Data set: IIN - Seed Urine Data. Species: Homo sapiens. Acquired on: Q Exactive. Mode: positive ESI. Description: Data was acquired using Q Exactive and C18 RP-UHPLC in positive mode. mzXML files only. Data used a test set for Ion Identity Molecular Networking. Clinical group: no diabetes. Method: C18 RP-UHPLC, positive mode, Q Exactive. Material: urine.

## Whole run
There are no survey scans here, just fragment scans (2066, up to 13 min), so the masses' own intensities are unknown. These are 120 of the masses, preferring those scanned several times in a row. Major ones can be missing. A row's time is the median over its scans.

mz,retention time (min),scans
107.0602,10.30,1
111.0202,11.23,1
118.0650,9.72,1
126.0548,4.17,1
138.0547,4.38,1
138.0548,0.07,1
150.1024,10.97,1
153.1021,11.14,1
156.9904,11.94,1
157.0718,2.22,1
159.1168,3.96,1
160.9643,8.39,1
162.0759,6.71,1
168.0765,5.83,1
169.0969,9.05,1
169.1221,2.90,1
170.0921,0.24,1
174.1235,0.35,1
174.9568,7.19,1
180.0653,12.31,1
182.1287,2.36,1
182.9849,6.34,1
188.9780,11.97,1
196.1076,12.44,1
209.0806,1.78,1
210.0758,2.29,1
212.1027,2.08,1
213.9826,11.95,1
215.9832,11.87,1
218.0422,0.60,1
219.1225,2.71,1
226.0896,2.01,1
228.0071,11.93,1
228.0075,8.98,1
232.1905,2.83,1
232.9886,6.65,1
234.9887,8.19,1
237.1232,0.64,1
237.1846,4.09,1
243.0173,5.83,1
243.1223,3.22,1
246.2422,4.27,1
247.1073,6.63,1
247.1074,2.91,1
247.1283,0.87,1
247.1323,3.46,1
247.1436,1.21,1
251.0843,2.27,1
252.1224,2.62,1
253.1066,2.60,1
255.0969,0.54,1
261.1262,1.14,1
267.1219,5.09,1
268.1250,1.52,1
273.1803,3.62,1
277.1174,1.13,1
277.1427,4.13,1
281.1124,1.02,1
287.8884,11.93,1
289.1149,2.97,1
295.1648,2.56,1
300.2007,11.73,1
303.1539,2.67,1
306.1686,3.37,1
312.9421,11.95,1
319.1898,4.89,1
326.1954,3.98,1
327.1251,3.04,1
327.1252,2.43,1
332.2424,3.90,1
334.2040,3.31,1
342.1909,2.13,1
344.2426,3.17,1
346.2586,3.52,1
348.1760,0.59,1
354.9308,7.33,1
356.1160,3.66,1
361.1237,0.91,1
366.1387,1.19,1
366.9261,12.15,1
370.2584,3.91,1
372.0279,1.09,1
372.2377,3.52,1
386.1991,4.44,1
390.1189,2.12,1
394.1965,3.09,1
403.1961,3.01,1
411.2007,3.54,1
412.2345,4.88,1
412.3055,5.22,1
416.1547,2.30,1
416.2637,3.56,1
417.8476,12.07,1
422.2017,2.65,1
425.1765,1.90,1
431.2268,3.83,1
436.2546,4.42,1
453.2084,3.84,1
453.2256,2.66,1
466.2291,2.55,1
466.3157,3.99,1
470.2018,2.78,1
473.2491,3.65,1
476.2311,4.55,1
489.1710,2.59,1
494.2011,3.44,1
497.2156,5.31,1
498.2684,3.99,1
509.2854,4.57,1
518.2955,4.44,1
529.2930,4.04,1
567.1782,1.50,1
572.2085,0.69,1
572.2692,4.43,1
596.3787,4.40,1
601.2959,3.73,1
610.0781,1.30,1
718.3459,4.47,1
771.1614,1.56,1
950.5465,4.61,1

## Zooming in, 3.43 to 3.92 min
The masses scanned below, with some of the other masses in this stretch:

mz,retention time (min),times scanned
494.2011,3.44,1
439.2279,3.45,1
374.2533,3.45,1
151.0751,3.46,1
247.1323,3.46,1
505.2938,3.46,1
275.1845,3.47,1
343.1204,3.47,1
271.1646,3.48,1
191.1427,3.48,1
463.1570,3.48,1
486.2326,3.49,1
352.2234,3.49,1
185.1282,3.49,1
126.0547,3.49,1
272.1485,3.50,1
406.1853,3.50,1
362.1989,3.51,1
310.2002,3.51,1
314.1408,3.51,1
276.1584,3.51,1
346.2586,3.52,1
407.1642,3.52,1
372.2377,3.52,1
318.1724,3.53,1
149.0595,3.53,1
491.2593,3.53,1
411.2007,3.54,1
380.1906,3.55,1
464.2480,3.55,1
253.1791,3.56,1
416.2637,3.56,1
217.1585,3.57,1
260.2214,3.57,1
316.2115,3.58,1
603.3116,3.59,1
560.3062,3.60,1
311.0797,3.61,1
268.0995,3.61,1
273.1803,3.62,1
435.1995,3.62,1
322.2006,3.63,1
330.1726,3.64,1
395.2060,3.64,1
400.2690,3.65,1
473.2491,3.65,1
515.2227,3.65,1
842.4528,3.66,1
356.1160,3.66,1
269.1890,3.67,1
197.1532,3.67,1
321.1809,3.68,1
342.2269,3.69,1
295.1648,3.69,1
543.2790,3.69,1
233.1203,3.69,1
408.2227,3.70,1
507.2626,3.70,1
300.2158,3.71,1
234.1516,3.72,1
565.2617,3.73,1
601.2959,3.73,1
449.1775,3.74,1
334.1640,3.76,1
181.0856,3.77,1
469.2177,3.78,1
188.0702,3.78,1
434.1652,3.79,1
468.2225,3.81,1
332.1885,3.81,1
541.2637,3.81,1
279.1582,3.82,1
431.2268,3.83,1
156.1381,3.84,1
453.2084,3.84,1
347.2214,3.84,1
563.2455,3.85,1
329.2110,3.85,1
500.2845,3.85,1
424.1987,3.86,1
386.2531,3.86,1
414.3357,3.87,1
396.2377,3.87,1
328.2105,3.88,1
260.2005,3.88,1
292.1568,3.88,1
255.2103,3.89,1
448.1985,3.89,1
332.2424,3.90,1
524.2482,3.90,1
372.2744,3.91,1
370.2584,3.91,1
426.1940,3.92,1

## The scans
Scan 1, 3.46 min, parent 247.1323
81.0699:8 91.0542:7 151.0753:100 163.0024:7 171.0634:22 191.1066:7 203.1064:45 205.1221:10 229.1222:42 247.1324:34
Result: Composition C15H19O3+; not identified further. Likely class: Benzopyrans.
Annotated peaks:
81.0699: C6H9+
91.0542: C7H7+
151.0753: C9H11O2+ loss of C6H8O
191.1066: C12H15O2+ loss of C3H4O
203.1064: C13H15O2+ loss of C2H4O
205.1221: C13H17O2+ loss of C2H2O
229.1222: C15H17O2+ loss of H2O
247.1324: C15H19O3+ (precursor)

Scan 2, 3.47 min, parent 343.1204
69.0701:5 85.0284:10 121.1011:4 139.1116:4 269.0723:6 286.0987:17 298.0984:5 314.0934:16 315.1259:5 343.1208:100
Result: Best ion formula, uncertain: C19H20ClN2O2+.
Annotated peaks:
69.0701: C5H9+
85.0284: C4H5O2+
121.1011: C9H13+
139.1116: C9H15O+
269.0723: C17H14ClO+ loss of C2H6N2O
286.0987: C17H17ClNO+ loss of C2H3NO
298.0984: C18H17ClNO+ loss of CH3NO
314.0934: C18H17ClNO2+ loss of CH3N
315.1259: C18H20ClN2O+ loss of CO
343.1208: C19H20ClN2O2+ (precursor)

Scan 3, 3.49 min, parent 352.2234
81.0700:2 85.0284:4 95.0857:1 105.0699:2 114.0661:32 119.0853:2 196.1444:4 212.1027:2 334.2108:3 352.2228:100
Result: Best ion formula, uncertain: C18H30N3O4+. This scan alone may not settle the call.
Annotated peaks:
81.0700: C6H9+
85.0284: C4H5O2+
95.0857: C7H11+
105.0699: C8H9+
114.0661: C4H8N3O+
119.0853: C9H11+
196.1444: C10H18N3O+
212.1027: C9H14N3O3+
334.2108: C18H28N3O3+ loss of H2O
352.2228: C18H30N3O4+ (precursor)

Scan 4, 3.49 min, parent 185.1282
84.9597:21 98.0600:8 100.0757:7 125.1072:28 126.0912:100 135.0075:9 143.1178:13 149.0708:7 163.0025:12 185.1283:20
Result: Likely formula C9H16N2O2 ([M+H]+, ion C9H17N2O2+).
Annotated peaks:
98.0600: C5H8NO+ loss of C4H9NO
100.0757: C5H10NO+ loss of C4H7NO
125.1072: C7H13N2+ loss of C2H4O2
126.0912: C7H12NO+ loss of C2H5NO
143.1178: C7H15N2O+ loss of C2H2O
185.1283: C9H17N2O2+ (precursor)
Candidates for C9H16N2O2 [M+H]+, with the chance of each:
N-[3-(2-oxopyrrolidin-1-yl)propyl]acetamide, CC(=O)NCCCN1CCCC1=O 0.46
other 0.54

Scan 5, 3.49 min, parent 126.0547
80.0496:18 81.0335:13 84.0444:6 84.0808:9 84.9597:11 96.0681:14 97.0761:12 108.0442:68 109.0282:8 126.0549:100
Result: Likely formula C6H7NO2 ([M+H]+, ion C6H8NO2+).
Annotated peaks:
80.0496: C5H6N+ loss of CH2O2
81.0335: C5H5O+ loss of CH3NO
84.0444: C4H6NO+ loss of C2H2O
108.0442: C6H6NO+ loss of H2O
109.0282: C6H5O2+ loss of NH3
126.0549: C6H8NO2+ (precursor)

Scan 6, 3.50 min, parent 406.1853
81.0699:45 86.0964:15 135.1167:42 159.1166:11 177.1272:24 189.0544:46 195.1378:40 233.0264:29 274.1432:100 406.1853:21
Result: Best ion formula, uncertain: C21H28NO7+.
Annotated peaks:
81.0699: C6H9+
86.0964: C5H12N+
135.1167: C10H15+
159.1166: C12H15+
177.1272: C12H17O+
189.0544: C11H9O3+
195.1378: C12H19O2+
274.1432: C16H20NO3+
406.1853: C21H28NO7+ (precursor)

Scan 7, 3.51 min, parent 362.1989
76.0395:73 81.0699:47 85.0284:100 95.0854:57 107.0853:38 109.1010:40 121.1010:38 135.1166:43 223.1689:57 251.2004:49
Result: Best ion formula, uncertain: C17H32NO5S+.
Annotated peaks:
76.0395: C2H6NO2+
81.0699: C6H9+
85.0284: C4H5O2+
95.0854: C7H11+
107.0853: C8H11+
109.1010: C8H13+
121.1010: C9H13+
135.1166: C10H15+
223.1689: C14H23O2+
251.2004: C16H27O2+

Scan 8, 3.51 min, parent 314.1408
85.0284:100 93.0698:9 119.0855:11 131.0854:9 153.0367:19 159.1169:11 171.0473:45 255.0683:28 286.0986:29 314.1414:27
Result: Best ion formula, uncertain: C15H24NO4S+. This scan alone may not settle the call.
Annotated peaks:
85.0284: C4H5O2+
93.0698: C7H9+
119.0855: C9H11+
131.0854: C10H11+
153.0367: C8H9OS+
159.1169: C12H15+
171.0473: C8H11O2S+
255.0683: C12H15O4S+ loss of C3H9N
314.1414: C15H24NO4S+ (precursor)

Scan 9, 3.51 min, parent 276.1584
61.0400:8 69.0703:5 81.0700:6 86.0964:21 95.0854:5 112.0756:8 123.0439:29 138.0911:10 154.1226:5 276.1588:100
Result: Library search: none. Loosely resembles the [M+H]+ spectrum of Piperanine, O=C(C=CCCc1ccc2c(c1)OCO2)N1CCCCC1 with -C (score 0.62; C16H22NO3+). Tentative formulas, best first: C16H22NO3+ 0.70. If C16H22NO3+: fragments: 154.1226 C9H16NO+, 138.0911 C8H12NO+, 123.0439 C7H7O2+, 112.0756 C6H10NO+, 95.0854 C7H11+, 86.0964 C5H12N+, 81.0700 C6H9+, 69.0703 C5H9+.

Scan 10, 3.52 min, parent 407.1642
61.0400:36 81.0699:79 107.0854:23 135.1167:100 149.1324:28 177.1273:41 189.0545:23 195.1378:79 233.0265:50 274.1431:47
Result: Best ion formula, uncertain: C20H27N2O5S+. This scan alone may not settle the call.
Annotated peaks:
81.0699: C6H9+
107.0854: C8H11+
135.1167: C10H15+
149.1324: C11H17+
177.1273: C12H17O+
189.0545: C11H9O3+
195.1378: C12H19O2+
233.0265: C12H9O3S+
274.1431: C16H20NO3+

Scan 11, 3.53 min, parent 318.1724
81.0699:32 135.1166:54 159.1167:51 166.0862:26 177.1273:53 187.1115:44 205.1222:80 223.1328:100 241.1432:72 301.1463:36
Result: The ion is best explained as C15H28NO4S+.
Annotated peaks:
81.0699: C6H9+
135.1166: C10H15+
159.1167: C12H15+
166.0862: C9H12NO2+
177.1273: C12H17O+
187.1115: C13H15O+
205.1222: C13H17O2+
223.1328: C13H19O3+
241.1432: C13H21O4+ loss of C2H7NS
301.1463: C15H25O4S+ loss of NH3

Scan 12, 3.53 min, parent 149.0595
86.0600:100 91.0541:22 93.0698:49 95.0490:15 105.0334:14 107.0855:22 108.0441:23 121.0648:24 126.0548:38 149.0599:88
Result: Composition C9H9O2+; not identified further. Possibly formed in the source.

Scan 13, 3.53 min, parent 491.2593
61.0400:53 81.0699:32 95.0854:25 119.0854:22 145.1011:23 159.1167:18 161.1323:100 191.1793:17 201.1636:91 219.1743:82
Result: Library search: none. Tentative formulas, best first: C22H39N2O10+ 0.68. If C22H39N2O10+: fragment formulas: 219.1743 C15H23O+, 201.1636 C15H21+, 191.1793 C14H23+, 161.1323 C12H17+, 159.1167 C12H15+, 145.1011 C11H13+, 119.0854 C9H11+, 95.0854 C7H11+, 81.0699 C6H9+.

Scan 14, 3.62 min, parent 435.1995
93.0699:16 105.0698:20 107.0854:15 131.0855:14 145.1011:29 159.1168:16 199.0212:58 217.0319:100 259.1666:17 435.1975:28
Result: Likely formula C21H32O8 ([M+Na]+, ion C21H32NaO8+).
Annotated peaks:
93.0699: C7H9+
105.0698: C8H9+
107.0854: C8H11+
131.0855: C10H11+
145.1011: C11H13+
159.1168: C12H15+
199.0212: C6H8NaO6+
217.0319: C6H10NaO7+
259.1666: C15H24NaO2+
435.1975: C21H32NaO8+ (precursor)

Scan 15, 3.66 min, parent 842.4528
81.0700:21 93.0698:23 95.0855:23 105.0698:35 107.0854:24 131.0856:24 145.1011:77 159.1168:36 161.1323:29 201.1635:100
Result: Best ion formula, uncertain: C42H68NO16+.
Annotated peaks:
81.0700: C6H9+
93.0698: C7H9+
95.0855: C7H11+
105.0698: C8H9+
107.0854: C8H11+
131.0856: C10H11+
145.1011: C11H13+
159.1168: C12H15+
161.1323: C12H17+
201.1635: C15H21+

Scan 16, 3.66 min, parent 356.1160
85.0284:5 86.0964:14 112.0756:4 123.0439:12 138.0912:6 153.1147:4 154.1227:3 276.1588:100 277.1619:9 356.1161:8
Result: Likely formula C16H21NO6S ([M+H]+, ion C16H22NO6S+).
Annotated peaks:
85.0284: C4H5O2+
86.0964: C5H12N+
123.0439: C7H7O2+
138.0912: C8H12NO+
276.1588: C16H22NO3+ loss of SO3
356.1161: C16H22NO6S+ (precursor)
Candidates for C16H21NO6S [M+H]+, with the chance of each:
O=C(C=CCCc1ccc(OS(=O)(=O)O)c(O)c1)N1CCCCC1 (in silico) 0.09
O=C(C=CCCc1ccc(O)c(OS(=O)(=O)O)c1)N1CCCCC1 (in silico) 0.06
other 0.85

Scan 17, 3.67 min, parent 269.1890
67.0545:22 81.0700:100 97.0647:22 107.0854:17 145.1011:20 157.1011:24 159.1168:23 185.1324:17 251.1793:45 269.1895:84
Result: Level 3: related to the [M+H-H2O]+ ion of Dehydroepiandrosterone, CC12CCC3C(CC=C4CC(O)CCC43C)C1CCC2=O, with -H2 (-2.0157 Da). Ion formula C19H25O+. Treat the relationship as a lead only.
Annotated peaks:
67.0545: C5H7+
81.0700: C6H9+
97.0647: C6H9O+
107.0854: C8H11+
145.1011: C11H13+
157.1011: C12H13+
159.1168: C12H15+
185.1324: C14H17+ loss of C5H8O
251.1793: C19H23+ loss of H2O
269.1895: C19H25O+ (precursor)

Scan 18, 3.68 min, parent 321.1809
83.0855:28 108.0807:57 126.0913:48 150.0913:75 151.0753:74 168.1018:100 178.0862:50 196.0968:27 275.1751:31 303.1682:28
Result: Likely formula C17H24N2O4 ([M+H]+, ion C17H25N2O4+).
Annotated peaks:
83.0855: C6H11+
108.0807: C7H10N+
126.0913: C7H12NO+
150.0913: C9H12NO+
151.0753: C9H11O2+
168.1018: C9H14NO2+
178.0862: C10H12NO2+
196.0968: C10H14NO3+
275.1751: C16H23N2O2+ loss of CH2O2

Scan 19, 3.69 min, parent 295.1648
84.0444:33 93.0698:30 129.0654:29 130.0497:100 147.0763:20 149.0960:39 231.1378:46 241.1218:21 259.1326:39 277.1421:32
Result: Likely formula C15H22N2O4 ([M+H]+, ion C15H23N2O4+). Likely class: Carboxylic acids and derivatives.
Annotated peaks:
84.0444: C4H6NO+
93.0698: C7H9+
129.0654: C5H9N2O2+
130.0497: C5H8NO3+
147.0763: C5H11N2O3+
149.0960: C10H13O+

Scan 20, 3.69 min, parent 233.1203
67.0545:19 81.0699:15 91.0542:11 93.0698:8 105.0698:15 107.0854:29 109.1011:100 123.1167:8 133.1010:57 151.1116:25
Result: Precursor ion composition C11H21O3S+; no structure assigned.
Annotated peaks:
67.0545: C5H7+
81.0699: C6H9+
91.0542: C7H7+
93.0698: C7H9+
105.0698: C8H9+
107.0854: C8H11+
109.1011: C8H13+
123.1167: C9H15+
133.1010: C10H13+
151.1116: C10H15O+

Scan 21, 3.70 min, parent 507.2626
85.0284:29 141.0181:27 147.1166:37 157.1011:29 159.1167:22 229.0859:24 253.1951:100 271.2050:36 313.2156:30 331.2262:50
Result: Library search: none. Tentative formulas, best first: C25H39N4O5S+ 0.13. Fragments with one fitting formula: 159.1167 C12H15+, 157.1011 C12H13+, 147.1166 C11H15+, 85.0284 C4H5O2+.

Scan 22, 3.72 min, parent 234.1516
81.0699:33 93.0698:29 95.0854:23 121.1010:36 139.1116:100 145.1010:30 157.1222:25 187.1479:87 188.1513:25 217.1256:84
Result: Best ion formula, uncertain: C11H24NO2S+.
Annotated peaks:
81.0699: C6H9+
93.0698: C7H9+
95.0854: C7H11+
121.1010: C9H13+
139.1116: C9H15O+
157.1222: C9H17O2+ loss of C2H7NS
217.1256: C11H21O2S+ loss of NH3

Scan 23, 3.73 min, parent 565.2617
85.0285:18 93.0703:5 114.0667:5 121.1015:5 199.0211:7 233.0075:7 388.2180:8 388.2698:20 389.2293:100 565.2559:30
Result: Likely formula C27H42O11 ([M+Na]+, ion C27H42NaO11+).
Annotated peaks:
85.0285: C4H5O2+
93.0703: C7H9+
121.1015: C9H13+
199.0211: C6H8NaO6+
389.2293: C21H34NaO5+
565.2559: C27H42NaO11+ (precursor)
Candidates for C27H42O11 [M+Na]+, with the chance of each:
Cortolone-3-glucuronide, CC12CC(OC3OC(C(=O)O)C(O)C(O)C3O)CCC1CCC1C2C(=O)CC2(C)C1CCC2(O)C(O)CO 0.21
CC12CCC(O)CC1CCC1C2C(O)CC2(C)C1CCC2(O)C(=O)COC1OC(C(=O)O)C(O)C(O)C1O 0.09
CC12CCC(OC3OC(C(=O)O)C(O)C(O)C3O)CC1CCC1C2C(=O)CC2(C)C1CCC2(O)C(O)CO 0.04
other 0.66

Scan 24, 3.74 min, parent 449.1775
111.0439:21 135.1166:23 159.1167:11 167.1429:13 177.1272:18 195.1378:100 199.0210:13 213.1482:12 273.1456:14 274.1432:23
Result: Likely formula C21H30O9 ([M+Na]+, ion C21H30NaO9+).
Annotated peaks:
111.0439: C6H7O2+
135.1166: C10H15+
159.1167: C12H15+
167.1429: C11H19O+
177.1272: C12H17O+
195.1378: C12H19O2+
199.0210: C6H8NaO6+
213.1482: C12H21O3+
273.1456: C15H22NaO3+

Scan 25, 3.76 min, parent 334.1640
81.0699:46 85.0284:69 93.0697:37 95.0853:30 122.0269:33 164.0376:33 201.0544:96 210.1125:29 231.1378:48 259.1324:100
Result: Composition C18H24NO5+; not identified further.
Annotated peaks:
81.0699: C6H9+
85.0284: C4H5O2+
93.0697: C7H9+
95.0853: C7H11+
201.0544: C12H9O3+
210.1125: C11H16NO3+
231.1378: C15H19O2+
259.1324: C16H19O3+ loss of C2H5NO2

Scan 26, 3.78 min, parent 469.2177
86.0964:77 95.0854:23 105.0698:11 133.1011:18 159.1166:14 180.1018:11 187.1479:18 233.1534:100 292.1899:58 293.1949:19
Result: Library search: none. Tentative formulas, best first: C22H33N2O9+ 0.49. Fragments with one fitting formula: 159.1166 C12H15+, 133.1011 C10H13+, 105.0698 C8H9+, 95.0854 C7H11+, 86.0964 C5H12N+. Commonly read as 86.0964 (leucine or isoleucine immonium), though other structures fit.

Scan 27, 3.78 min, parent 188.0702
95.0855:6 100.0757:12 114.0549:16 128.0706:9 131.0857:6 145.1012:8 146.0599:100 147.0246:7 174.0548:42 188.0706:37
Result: Composition C11H10NO2+; not identified further.
Annotated peaks:
146.0599: C9H8NO+ loss of C2H2O
174.0548: C10H8NO2+ loss of CH2
188.0706: C11H10NO2+ (precursor)

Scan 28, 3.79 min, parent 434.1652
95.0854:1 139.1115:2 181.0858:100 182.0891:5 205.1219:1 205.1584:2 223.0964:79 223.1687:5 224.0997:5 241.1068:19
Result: Likely formula C18H24O11 ([M+NH4]+, ion C18H28NO11+).
Annotated peaks:
181.0858: C10H13O3+
223.0964: C12H15O4+
223.1687: C14H23O2+
241.1068: C12H17O5+

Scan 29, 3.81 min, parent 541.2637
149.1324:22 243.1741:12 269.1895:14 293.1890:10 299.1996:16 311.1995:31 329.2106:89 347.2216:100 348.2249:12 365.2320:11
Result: [M+H]+ of C27H40O11; a weak lead is CC12CCC(OC3OC(C(=O)O)C(O)C(O)C3O)CC1CCC1C2C(=O)CC2(C)C1CCC2(O)C(=O)CO or something close to it.
Annotated peaks:
149.1324: C11H17+
243.1741: C17H23O+
269.1895: C19H25O+
293.1890: C21H25O+
299.1996: C20H27O2+
311.1995: C21H27O2+
329.2106: C21H29O3+
347.2216: C21H31O4+
365.2320: C21H33O5+
Candidates for C27H40O11 [M+H]+, with the chance of each:
CC12CCC(OC3OC(C(=O)O)C(O)C(O)C3O)CC1CCC1C2C(=O)CC2(C)C1CCC2(O)C(=O)CO 0.33
CC12CCC(O)CC1CCC1C2C(=O)CC2(C)C1CCC2(O)C(=O)COC1OC(C(=O)O)C(O)C(O)C1O 0.23
other 0.44

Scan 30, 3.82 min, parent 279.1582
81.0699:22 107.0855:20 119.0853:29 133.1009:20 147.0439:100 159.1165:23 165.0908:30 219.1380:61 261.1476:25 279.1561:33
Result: The ion is best explained as C16H23O4+.
Annotated peaks:
81.0699: C6H9+
107.0855: C8H11+
119.0853: C9H11+
133.1009: C10H13+
147.0439: C9H7O2+
159.1165: C12H15+
165.0908: C10H13O2+
219.1380: C14H19O2+ loss of C2H4O2
261.1476: C16H21O3+ loss of H2O
279.1561: C16H23O4+ (precursor)

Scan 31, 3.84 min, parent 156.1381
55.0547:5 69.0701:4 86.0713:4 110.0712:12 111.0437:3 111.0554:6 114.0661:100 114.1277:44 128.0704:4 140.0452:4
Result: Best ion formula, uncertain: C9H18NO+. Possibly formed in the source. Some main peaks are unassigned, so the spectrum may be mixed.

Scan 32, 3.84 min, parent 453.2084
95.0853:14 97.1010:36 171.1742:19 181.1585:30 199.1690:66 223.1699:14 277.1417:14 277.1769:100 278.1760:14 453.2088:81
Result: Likely formula C21H34O9 ([M+Na]+, ion C21H34NaO9+).
Annotated peaks:
95.0853: C7H11+
97.1010: C7H13+
171.1742: C11H23O+
181.1585: C12H21O+
199.1690: C12H23O2+
223.1699: C14H23O2+
277.1417: C14H22NaO4+
277.1769: C15H26NaO3+
453.2088: C21H34NaO9+ (precursor)

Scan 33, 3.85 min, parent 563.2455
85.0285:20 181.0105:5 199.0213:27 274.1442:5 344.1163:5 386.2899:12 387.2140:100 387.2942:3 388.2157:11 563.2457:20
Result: Appears at about the same time as scan 29, and together they fit one molecule, C27H40O11, as [M+H]+ there and [M+Na]+ here. That would make the ion C27H40NaO11+.
Annotated peaks:
85.0285: C4H5O2+
181.0105: C6H6NaO5+
199.0213: C6H8NaO6+
387.2140: C21H32NaO5+
563.2457: C27H40NaO11+ (precursor)
Candidates for C27H40O11 [M+Na]+, with the chance of each:
Tetrahydroaldosterone-3-glucuronide, CC12CCC(OC3OC(C(=O)O)C(O)C(O)C3O)CC1CCC1C2C2CC3(C(O)O2)C(C(=O)CO)CCC13 0.16
CC12CCC(O)CC1CCC1C2C(=O)CC2(C)C1CCC2(O)C(=O)COC1OC(C(=O)O)C(O)C(O)C1O 0.12
other 0.72

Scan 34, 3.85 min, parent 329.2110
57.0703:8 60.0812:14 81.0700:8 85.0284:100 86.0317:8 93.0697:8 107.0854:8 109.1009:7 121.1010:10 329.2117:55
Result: Composition C21H29O3+; not identified further.
Annotated peaks:
57.0703: C4H9+
81.0700: C6H9+
85.0284: C4H5O2+
93.0697: C7H9+
107.0854: C8H11+
109.1009: C8H13+
121.1010: C9H13+
329.2117: C21H29O3+ (precursor)

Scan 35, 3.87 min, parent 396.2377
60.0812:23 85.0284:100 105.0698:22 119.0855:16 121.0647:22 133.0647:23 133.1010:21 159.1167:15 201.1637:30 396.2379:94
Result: Fragments are those of a acylcarnitine. Mass fits CAR 14:4;O2, C21H33NO6, as [M+H]+.
Annotated peaks:
60.0812: C3H10N+
85.0284: C4H5O2+
105.0698: C8H9+
119.0855: C9H11+
121.0647: C8H9O+
133.0647: C9H9O+
133.1010: C10H13+
159.1167: C12H15+
201.1637: C15H21+
396.2379: C21H34NO6+ (precursor)

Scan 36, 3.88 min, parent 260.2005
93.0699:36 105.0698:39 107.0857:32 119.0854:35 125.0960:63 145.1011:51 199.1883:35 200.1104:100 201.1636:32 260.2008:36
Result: Best ion formula, uncertain: C17H26NO+.
Annotated peaks:
93.0699: C7H9+
105.0698: C8H9+
107.0857: C8H11+
119.0854: C9H11+
125.0960: C8H13O+
145.1011: C11H13+
201.1636: C15H21+ loss of C2H5NO
260.2008: C17H26NO+ (precursor)

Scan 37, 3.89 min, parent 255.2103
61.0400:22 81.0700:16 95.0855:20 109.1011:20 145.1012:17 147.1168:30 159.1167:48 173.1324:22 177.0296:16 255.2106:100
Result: Composition C19H27+; not identified further.
Annotated peaks:
81.0700: C6H9+
95.0855: C7H11+
109.1011: C8H13+
145.1012: C11H13+
147.1168: C11H15+
159.1167: C12H15+ loss of C7H12
173.1324: C13H17+ loss of C6H10
255.2106: C19H27+ (precursor)

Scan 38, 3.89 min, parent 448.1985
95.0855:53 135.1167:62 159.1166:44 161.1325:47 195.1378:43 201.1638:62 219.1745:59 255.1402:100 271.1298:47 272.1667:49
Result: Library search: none. Tentative formulas, best first: C20H34NO8S+ 0.19. Mass differences fit C6H8O6 to 272.1667. Fragments with one fitting formula: 161.1325 C12H17+, 159.1166 C12H15+, 135.1167 C10H15+, 95.0855 C7H11+.

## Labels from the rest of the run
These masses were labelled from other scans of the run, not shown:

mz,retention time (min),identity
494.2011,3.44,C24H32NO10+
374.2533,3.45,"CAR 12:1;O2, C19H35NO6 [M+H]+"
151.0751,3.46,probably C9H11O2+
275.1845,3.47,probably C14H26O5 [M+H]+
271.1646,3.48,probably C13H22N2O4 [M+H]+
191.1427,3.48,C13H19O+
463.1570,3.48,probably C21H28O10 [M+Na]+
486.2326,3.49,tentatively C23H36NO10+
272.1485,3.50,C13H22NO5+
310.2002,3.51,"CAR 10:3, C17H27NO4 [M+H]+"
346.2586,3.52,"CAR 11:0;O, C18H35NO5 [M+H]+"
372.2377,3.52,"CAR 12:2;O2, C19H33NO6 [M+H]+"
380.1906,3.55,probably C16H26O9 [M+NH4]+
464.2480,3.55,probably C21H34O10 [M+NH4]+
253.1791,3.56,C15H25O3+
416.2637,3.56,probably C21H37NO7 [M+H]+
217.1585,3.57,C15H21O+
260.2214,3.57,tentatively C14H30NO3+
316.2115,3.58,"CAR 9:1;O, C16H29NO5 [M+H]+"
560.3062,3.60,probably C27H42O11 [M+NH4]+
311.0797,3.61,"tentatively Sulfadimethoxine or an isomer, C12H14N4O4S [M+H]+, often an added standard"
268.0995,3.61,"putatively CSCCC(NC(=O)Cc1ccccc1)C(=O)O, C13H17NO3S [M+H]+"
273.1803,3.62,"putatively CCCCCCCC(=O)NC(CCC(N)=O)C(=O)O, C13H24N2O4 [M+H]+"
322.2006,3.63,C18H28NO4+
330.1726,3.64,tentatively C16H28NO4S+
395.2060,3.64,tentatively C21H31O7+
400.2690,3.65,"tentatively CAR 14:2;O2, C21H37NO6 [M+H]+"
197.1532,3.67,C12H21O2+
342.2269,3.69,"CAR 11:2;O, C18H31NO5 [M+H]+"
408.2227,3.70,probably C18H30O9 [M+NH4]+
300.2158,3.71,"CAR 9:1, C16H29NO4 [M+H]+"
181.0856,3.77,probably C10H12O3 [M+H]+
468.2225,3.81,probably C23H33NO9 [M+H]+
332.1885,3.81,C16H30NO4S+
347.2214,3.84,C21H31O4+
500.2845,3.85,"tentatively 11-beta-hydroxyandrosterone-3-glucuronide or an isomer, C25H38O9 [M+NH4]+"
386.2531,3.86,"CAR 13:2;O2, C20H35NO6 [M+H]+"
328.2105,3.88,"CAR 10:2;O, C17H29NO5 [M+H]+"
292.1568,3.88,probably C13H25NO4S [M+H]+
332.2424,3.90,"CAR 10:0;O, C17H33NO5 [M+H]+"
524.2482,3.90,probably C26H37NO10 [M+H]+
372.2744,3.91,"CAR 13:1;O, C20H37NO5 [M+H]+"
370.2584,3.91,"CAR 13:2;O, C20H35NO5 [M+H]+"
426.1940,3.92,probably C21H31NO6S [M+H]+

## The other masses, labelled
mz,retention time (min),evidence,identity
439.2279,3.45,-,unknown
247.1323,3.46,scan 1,C15H19O3+
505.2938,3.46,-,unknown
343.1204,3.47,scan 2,tentatively C19H20ClN2O2+
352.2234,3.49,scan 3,tentatively C18H30N3O4+
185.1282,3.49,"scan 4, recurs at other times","probably C9H16N2O2 [M+H]+ (perhaps background, or a peak's tail)"
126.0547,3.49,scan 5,probably C6H7NO2 [M+H]+
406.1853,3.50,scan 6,tentatively C21H28NO7+
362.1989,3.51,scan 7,tentatively C17H32NO5S+
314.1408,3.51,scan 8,tentatively C15H24NO4S+
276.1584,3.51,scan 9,unknown
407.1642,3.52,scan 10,tentatively C20H27N2O5S+
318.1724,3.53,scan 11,C15H28NO4S+
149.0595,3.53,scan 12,probably C9H9O2+
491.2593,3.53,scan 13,unknown
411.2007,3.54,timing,probably [M+H-2H2O]+ of the molecule that gives 464.2480 (C21H34O10)
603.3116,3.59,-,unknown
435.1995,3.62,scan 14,probably C21H32O8 [M+Na]+
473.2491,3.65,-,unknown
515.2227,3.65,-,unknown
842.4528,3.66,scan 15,tentatively C42H68NO16+
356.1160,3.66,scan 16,probably C16H21NO6S [M+H]+
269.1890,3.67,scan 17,C19H25O+
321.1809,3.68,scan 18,probably C17H24N2O4 [M+H]+
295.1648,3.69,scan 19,probably C15H22N2O4 [M+H]+
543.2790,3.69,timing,probably [M+H]+ of the molecule that gives 565.2617 (C27H42O11)
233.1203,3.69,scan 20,C11H21O3S+
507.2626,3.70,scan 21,unknown
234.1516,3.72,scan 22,tentatively C11H24NO2S+
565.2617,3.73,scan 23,probably C27H42O11 [M+Na]+
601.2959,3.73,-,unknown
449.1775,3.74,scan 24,probably C21H30O9 [M+Na]+
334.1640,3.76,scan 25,C18H24NO5+
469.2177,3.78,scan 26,unknown
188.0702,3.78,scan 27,C11H10NO2+
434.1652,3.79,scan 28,probably C18H24O11 [M+NH4]+
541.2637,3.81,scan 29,"tentatively CC12CCC(OC3OC(C(=O)O)C(O)C(O)C3O)CC1CCC1C2C(=O)CC2(C)C1CCC2(O)C(=O)CO or an isomer, C27H40O11 [M+H]+"
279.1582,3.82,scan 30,C16H23O4+
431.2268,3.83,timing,probably [M+H]+ of the molecule that gives 453.2084 (C21H34O9)
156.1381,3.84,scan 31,tentatively C9H18NO+ (the spectrum may be mixed)
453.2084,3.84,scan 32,probably C21H34O9 [M+Na]+
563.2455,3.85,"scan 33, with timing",probably [M+Na]+ of the molecule that gives 541.2637 (C27H40O11)
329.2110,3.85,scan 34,C21H29O3+
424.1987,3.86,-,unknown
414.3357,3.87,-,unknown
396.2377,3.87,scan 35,"CAR 14:4;O2, C21H33NO6 [M+H]+"
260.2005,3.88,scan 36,tentatively C17H26NO+
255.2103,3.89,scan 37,C19H27+
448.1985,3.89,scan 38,unknown

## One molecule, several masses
- At 3.55 min, 2 masses probably come from one molecule, C21H34O10: 464.2480 [M+NH4]+ and 411.2007 [M+H-2H2O]+.
- At 3.73 min, 2 masses probably come from one molecule, C27H42O11: 565.2617 [M+Na]+ and 543.2790 [M+H]+.
- At 3.81 min, 2 masses probably come from one molecule, tentatively CC12CCC(OC3OC(C(=O)O)C(O)C(O)C3O)CC1CCC1C2C(=O)CC2(C)C1CCC2(O)C(=O)CO or an isomer (C27H40O11): 541.2637 [M+H]+ and 563.2455 [M+Na]+.
- At 3.84 min, 2 masses probably come from one molecule, C21H34O9: 453.2084 [M+Na]+ and 431.2268 [M+H]+.